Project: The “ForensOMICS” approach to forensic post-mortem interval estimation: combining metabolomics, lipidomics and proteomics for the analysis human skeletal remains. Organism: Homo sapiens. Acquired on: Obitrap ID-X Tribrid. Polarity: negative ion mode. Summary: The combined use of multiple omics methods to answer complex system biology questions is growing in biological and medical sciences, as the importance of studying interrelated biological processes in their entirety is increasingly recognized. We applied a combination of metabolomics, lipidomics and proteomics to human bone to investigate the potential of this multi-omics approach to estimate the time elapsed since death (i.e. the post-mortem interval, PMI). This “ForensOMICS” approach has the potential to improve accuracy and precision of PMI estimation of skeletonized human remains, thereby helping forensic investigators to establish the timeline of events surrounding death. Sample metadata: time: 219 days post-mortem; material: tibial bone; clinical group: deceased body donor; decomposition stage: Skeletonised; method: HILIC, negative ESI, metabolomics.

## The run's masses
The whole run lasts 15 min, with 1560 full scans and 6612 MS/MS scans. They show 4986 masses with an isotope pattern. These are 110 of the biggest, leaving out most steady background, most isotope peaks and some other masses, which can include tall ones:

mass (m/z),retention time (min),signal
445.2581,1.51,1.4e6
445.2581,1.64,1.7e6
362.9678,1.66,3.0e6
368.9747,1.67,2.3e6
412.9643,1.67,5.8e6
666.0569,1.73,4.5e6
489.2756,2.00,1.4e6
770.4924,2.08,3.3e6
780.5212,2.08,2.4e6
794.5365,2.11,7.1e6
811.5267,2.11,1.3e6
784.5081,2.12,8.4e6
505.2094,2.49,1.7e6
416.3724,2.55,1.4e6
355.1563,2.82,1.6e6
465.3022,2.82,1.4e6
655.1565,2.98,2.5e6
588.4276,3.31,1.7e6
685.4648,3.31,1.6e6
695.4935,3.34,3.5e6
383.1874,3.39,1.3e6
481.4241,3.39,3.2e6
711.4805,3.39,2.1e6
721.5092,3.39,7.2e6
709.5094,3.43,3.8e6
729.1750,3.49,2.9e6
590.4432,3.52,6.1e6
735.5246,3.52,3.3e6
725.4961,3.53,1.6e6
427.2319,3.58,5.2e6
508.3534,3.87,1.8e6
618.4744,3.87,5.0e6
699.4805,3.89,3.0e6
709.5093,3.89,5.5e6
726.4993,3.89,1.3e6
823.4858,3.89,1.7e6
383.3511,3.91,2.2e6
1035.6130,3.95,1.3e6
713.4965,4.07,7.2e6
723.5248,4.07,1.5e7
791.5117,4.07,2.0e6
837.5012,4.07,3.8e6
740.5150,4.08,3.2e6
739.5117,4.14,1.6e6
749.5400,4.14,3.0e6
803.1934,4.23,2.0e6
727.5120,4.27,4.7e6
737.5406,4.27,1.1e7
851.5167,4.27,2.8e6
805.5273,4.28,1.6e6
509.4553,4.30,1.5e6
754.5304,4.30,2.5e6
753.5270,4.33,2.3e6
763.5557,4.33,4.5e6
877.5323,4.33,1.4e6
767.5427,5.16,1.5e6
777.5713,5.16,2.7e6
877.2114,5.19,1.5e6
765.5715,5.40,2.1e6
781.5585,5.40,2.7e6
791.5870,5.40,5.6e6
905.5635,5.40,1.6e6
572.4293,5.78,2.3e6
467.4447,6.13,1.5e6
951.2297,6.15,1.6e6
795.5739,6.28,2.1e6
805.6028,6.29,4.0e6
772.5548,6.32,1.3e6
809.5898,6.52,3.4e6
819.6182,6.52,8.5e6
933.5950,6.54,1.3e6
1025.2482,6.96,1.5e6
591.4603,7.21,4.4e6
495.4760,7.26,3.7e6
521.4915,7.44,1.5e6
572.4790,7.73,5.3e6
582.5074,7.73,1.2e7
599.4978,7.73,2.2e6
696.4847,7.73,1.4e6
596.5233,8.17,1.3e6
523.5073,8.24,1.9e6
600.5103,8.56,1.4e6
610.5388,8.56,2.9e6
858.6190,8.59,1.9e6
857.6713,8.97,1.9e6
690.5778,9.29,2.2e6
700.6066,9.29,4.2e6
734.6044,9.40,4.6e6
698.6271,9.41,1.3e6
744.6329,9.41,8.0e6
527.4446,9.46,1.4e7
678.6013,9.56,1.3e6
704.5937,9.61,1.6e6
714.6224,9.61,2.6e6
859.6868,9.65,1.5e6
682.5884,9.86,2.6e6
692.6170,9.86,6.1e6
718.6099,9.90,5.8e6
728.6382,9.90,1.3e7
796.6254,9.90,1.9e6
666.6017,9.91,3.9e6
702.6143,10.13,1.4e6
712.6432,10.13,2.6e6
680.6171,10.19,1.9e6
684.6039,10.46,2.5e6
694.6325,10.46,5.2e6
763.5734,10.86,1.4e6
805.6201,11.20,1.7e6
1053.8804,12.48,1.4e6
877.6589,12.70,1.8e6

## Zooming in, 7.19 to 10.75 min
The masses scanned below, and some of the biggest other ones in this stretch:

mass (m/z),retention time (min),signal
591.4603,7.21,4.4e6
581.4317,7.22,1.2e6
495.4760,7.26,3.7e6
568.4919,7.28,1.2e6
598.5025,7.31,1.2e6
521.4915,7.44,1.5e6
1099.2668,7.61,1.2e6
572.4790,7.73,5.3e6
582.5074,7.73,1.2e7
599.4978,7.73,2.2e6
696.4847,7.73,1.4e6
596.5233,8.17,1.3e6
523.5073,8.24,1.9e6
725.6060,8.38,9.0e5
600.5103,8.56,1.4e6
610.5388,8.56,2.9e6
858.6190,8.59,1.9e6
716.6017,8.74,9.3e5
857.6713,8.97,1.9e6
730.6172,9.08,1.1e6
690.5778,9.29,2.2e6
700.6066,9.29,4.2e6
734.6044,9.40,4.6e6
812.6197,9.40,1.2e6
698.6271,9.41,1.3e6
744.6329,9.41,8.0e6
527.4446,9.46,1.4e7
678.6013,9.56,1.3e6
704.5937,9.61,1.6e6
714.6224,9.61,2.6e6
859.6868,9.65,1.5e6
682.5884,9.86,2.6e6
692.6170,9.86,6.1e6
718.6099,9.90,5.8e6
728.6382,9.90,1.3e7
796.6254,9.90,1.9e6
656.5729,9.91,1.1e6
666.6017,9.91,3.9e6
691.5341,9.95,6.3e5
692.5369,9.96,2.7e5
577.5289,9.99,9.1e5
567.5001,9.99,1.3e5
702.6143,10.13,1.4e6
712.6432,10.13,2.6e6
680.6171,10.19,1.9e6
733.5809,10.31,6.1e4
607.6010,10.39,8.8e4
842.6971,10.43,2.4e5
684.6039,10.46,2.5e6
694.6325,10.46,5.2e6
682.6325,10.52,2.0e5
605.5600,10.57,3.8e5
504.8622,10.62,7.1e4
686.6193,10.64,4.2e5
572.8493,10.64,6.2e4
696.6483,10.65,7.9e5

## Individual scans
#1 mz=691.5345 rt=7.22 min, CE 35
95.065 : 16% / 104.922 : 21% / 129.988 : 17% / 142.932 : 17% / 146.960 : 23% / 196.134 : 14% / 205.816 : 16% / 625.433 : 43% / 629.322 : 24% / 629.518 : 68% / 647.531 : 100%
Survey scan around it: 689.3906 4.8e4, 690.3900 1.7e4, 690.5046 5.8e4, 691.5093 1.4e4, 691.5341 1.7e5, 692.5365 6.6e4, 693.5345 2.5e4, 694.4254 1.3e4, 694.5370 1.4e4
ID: Reads as inorganic or metal-containing ion.

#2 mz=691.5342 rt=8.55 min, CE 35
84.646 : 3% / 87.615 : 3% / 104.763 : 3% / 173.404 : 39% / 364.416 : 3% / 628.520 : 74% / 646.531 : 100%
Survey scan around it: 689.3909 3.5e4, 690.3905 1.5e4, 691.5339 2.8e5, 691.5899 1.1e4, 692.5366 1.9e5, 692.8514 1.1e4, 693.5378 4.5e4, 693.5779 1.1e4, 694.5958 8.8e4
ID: Reads as inorganic or metal-containing ion. A better scan would help confirm this.

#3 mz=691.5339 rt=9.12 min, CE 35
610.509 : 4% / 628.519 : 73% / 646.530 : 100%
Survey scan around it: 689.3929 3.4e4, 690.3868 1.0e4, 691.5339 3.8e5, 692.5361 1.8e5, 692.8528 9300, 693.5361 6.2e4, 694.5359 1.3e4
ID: Reads as inorganic or metal-containing ion. A better scan would help confirm this.

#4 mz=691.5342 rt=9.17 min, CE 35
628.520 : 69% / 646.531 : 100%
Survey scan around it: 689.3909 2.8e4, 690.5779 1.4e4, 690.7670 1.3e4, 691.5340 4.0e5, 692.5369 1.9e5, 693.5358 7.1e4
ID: Reads as inorganic or metal-containing ion. A better scan would help confirm this.

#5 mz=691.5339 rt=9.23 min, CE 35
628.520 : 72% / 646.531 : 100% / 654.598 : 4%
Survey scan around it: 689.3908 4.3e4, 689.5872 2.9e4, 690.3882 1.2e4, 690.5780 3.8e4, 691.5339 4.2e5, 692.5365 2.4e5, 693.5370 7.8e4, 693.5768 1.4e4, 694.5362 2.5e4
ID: Reads as inorganic or metal-containing ion. A better scan would help confirm this.

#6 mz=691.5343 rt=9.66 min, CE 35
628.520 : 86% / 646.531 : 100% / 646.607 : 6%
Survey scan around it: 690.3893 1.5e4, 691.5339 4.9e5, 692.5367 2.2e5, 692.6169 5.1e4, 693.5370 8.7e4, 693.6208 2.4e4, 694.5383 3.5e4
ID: Tentative formulas, best first: C37H76N2O7P-, score 0.08. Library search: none.

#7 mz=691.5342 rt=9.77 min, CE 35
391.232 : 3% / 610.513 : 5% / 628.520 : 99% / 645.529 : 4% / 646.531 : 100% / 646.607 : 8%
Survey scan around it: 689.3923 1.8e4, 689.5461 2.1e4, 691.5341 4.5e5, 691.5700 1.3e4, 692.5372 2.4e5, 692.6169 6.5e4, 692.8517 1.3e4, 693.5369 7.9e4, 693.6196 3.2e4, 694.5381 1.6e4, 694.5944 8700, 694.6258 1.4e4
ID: Tentative formulas, best first: C39H71N4O6-, score 0.11. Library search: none.

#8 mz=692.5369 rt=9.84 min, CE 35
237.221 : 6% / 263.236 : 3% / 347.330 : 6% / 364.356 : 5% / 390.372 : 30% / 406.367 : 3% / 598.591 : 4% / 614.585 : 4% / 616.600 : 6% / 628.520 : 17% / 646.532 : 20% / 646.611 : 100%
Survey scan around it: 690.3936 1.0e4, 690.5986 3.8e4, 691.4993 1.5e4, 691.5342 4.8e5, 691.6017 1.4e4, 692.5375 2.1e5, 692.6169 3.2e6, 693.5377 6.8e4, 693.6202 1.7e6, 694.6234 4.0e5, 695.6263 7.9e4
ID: Reads as inorganic or metal-containing ion. A better scan would help confirm this. The spectrum may be mixed.

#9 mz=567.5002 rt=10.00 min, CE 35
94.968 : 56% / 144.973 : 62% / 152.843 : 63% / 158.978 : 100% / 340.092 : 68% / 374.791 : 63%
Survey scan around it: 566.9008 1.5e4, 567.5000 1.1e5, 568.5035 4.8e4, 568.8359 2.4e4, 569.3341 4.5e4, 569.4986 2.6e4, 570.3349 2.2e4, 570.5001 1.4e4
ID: Reads as inorganic or metal-containing ion.

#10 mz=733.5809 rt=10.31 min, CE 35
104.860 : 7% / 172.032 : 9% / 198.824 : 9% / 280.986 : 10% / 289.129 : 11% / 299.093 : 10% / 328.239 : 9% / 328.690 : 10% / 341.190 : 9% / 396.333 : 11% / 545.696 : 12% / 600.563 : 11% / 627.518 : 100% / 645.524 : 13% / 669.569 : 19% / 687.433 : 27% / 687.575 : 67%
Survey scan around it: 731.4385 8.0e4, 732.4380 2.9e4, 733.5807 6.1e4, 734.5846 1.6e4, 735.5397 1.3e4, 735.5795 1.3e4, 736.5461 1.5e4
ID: Mass differences fit CH2O2 to 687.575. Tentative formulas, best first: C41H81O10-, score 0.73. Assuming C41H81O10-: assigned ions: 687.575 C40H79O8-, 669.569 C40H77O7-, 645.524 C37H73O8-, 627.518 C37H71O7-, 289.129 C13H21O7-. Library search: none.

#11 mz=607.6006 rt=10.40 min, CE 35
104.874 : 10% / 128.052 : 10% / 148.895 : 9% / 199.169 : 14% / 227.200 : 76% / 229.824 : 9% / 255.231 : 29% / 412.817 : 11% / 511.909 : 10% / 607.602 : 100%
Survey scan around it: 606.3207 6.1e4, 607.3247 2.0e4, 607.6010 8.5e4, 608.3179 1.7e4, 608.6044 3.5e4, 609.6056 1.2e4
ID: Tentative formulas, best first: C40H79O3-, score 0.64. If right, neutral C40H80O3, [M-H]-. Assuming C40H79O3-: fragment formulas: 255.231 C16H31O2-, 227.200 C14H27O2-, 199.169 C12H23O2-. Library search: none.

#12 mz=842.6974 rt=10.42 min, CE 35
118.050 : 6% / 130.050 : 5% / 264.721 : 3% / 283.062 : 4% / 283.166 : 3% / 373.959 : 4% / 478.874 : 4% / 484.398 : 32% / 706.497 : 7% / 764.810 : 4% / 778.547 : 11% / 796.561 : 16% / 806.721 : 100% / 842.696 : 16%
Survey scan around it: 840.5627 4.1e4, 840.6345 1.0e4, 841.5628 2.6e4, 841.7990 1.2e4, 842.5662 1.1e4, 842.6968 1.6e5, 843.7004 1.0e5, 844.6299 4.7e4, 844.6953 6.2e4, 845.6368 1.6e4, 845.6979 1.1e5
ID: Mass differences fit HCl to 806.721. No confident formula. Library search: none.

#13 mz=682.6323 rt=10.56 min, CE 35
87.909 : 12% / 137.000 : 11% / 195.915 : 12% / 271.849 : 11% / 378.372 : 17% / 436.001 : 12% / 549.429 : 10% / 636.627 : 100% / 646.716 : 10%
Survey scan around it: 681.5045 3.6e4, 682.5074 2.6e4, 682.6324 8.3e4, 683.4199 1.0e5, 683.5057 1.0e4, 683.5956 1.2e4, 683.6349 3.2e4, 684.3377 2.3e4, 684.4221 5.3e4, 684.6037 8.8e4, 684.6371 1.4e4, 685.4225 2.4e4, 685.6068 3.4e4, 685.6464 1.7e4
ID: Ion formula probably C42H84NO5-.
Annotated peaks:
378.372 C25H48NO-
636.627 C41H82NO3- loss of CH2O2

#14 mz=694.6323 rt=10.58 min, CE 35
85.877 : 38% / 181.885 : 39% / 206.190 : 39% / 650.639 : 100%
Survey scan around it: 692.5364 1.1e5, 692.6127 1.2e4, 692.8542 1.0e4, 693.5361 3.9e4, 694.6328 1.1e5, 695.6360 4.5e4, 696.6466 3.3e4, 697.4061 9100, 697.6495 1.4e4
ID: Reads as inorganic or metal-containing ion.

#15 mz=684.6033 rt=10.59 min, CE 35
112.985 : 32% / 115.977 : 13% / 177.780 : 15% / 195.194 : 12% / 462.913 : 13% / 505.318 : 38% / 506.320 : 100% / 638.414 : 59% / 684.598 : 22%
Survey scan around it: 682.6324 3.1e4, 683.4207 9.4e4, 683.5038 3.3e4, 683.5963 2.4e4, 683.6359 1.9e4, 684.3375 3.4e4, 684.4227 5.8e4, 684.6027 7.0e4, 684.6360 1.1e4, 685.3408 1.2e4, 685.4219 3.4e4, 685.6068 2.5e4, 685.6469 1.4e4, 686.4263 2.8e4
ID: Ion formula probably C42H83ClNO3-. Another ion of the same compound would help confirm this. Much of the strong signal is not assigned to this ion. The spectrum may be mixed.

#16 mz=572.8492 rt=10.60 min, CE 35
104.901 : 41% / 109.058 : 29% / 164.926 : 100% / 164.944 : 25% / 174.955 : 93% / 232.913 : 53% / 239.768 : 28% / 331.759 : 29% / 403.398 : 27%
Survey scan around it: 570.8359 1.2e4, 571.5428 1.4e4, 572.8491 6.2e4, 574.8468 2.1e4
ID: Reads as inorganic or metal-containing ion.

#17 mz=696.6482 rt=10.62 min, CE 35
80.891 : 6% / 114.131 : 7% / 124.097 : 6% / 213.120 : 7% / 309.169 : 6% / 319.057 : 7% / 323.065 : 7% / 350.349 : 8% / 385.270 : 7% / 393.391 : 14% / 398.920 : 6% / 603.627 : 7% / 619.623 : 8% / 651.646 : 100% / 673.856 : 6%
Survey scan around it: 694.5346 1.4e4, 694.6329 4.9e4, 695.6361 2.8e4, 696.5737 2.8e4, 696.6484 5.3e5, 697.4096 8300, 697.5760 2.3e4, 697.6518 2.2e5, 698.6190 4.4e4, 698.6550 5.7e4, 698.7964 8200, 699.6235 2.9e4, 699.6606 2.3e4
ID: Ion formula probably C43H86NO5-.

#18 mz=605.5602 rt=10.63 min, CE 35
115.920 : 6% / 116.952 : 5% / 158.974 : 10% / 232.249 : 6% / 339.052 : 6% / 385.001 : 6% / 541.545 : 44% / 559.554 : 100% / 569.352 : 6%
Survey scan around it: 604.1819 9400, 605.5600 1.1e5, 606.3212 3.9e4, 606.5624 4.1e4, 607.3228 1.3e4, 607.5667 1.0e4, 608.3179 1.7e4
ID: Reads as inorganic or metal-containing ion.

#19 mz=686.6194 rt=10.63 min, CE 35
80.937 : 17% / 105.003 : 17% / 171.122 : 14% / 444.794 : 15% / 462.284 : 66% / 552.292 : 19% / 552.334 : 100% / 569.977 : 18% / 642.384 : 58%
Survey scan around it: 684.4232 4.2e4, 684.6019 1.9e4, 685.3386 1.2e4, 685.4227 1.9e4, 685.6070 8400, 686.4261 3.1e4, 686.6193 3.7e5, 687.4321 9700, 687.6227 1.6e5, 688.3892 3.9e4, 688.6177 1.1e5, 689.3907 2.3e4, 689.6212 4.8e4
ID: Ion formula probably C42H85ClNO3-. Another ion of the same compound would help confirm this. Much of the strong signal is not assigned to this ion.

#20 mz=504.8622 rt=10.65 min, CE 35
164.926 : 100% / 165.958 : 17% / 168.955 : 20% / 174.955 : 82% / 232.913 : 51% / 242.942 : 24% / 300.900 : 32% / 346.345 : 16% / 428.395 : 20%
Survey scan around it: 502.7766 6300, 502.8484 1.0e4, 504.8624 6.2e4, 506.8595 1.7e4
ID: Reads as inorganic or metal-containing ion.

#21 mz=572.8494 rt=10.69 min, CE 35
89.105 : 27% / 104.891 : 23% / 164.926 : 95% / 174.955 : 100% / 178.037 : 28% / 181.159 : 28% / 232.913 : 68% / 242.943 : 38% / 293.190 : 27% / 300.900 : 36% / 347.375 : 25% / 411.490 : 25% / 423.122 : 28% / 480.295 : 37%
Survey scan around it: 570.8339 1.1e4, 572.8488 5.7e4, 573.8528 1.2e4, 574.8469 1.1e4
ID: Reads as inorganic or metal-containing ion. A better scan would help confirm this.

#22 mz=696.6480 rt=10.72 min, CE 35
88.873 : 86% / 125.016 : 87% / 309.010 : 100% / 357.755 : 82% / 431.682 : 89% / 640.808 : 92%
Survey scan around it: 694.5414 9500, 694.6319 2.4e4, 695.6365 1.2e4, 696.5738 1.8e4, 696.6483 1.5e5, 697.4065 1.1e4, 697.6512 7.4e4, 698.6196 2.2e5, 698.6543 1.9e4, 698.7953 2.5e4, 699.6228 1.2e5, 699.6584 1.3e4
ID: Reads as inorganic or metal-containing ion.

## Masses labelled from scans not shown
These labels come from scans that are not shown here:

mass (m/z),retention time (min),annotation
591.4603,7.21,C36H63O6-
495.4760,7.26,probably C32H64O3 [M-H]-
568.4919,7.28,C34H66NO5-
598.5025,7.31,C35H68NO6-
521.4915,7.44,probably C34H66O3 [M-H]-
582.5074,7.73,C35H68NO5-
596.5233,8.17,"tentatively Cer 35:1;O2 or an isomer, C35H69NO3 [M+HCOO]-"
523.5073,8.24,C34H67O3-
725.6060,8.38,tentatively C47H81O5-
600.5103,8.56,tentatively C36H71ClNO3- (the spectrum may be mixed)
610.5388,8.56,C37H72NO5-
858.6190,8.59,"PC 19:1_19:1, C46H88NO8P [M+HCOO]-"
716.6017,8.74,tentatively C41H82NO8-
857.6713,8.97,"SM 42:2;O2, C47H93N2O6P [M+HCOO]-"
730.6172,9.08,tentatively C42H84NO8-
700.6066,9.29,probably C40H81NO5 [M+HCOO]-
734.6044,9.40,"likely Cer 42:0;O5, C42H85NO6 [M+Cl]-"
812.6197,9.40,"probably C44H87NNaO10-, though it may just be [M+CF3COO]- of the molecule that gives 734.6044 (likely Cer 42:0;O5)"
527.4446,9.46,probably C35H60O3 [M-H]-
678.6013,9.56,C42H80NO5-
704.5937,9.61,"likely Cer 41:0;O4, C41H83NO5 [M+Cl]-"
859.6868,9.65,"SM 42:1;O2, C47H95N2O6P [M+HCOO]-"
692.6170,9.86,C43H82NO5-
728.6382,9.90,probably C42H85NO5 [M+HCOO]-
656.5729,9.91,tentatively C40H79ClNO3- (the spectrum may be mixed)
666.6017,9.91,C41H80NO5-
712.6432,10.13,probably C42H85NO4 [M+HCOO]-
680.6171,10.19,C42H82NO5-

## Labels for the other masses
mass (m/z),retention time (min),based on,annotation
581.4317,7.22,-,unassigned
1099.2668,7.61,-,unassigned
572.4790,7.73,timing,probably [M+Cl]- of the molecule that gives 582.5074 (C34H67NO3)
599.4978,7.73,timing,probably [M+NO3]- of the molecule that gives 582.5074 (C34H67NO3)
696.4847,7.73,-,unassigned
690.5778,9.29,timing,probably [M+Cl]- of the molecule that gives 700.6066 (C40H81NO5)
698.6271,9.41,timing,probably [M-H]- of the molecule that gives 734.6044 (likely Cer 42:0;O5)
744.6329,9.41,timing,probably [M+HCOO]- of the molecule that gives 734.6044 (likely Cer 42:0;O5)
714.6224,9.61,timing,probably [M+HCOO]- of the molecule that gives 704.5937 (likely Cer 41:0;O4)
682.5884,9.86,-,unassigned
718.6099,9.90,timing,probably [M+Cl]- of the molecule that gives 728.6382 (C42H85NO5)
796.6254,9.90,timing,probably [M+HCOO+HCOONa]- of the molecule that gives 728.6382 (C42H85NO5)
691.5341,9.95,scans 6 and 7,unassigned
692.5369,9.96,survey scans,probably an isotope peak of 691.5341
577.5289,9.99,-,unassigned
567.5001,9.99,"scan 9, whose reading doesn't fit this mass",unassigned
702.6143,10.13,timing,probably [M+Cl]- of the molecule that gives 712.6432 (C42H85NO4)
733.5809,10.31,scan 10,unassigned
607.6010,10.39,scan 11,unassigned
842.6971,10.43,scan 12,unassigned
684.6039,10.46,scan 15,tentatively C42H83ClNO3- (the spectrum may be mixed)
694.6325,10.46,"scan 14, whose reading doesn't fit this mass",unassigned
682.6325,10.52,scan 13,tentatively C42H84NO5-
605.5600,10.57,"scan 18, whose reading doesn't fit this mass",unassigned
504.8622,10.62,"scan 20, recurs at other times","probably an inorganic or metal-containing ion (perhaps background, or a peak's tail)"
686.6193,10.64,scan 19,tentatively C42H85ClNO3- (the spectrum may be mixed)
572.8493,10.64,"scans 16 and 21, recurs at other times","probably an inorganic or metal-containing ion (perhaps background, or a peak's tail)"
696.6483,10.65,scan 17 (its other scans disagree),tentatively C43H86NO5-

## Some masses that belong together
- At 7.73 min, 3 masses probably come from one molecule, C34H67NO3: 582.5074 [M+HCOO]-, 572.4790 [M+Cl]- and 599.4978 [M+NO3]-.
- At 9.29 min, 2 masses probably come from one molecule, C40H81NO5: 700.6066 [M+HCOO]- and 690.5778 [M+Cl]-.
- At 9.40 min, 3 masses probably come from one molecule, likely Cer 42:0;O5 (C42H85NO6): 734.6044 [M+Cl]-, 698.6271 [M-H]- and 744.6329 [M+HCOO]-.
- At 9.61 min, 2 masses probably come from one molecule, likely Cer 41:0;O4 (C41H83NO5): 704.5937 [M+Cl]- and 714.6224 [M+HCOO]-.
- At 9.90 min, 3 masses probably come from one molecule, C42H85NO5: 728.6382 [M+HCOO]-, 718.6099 [M+Cl]- and 796.6254 [M+HCOO+HCOONa]-.
- At 10.13 min, 2 masses probably come from one molecule, C42H85NO4: 712.6432 [M+HCOO]- and 702.6143 [M+Cl]-.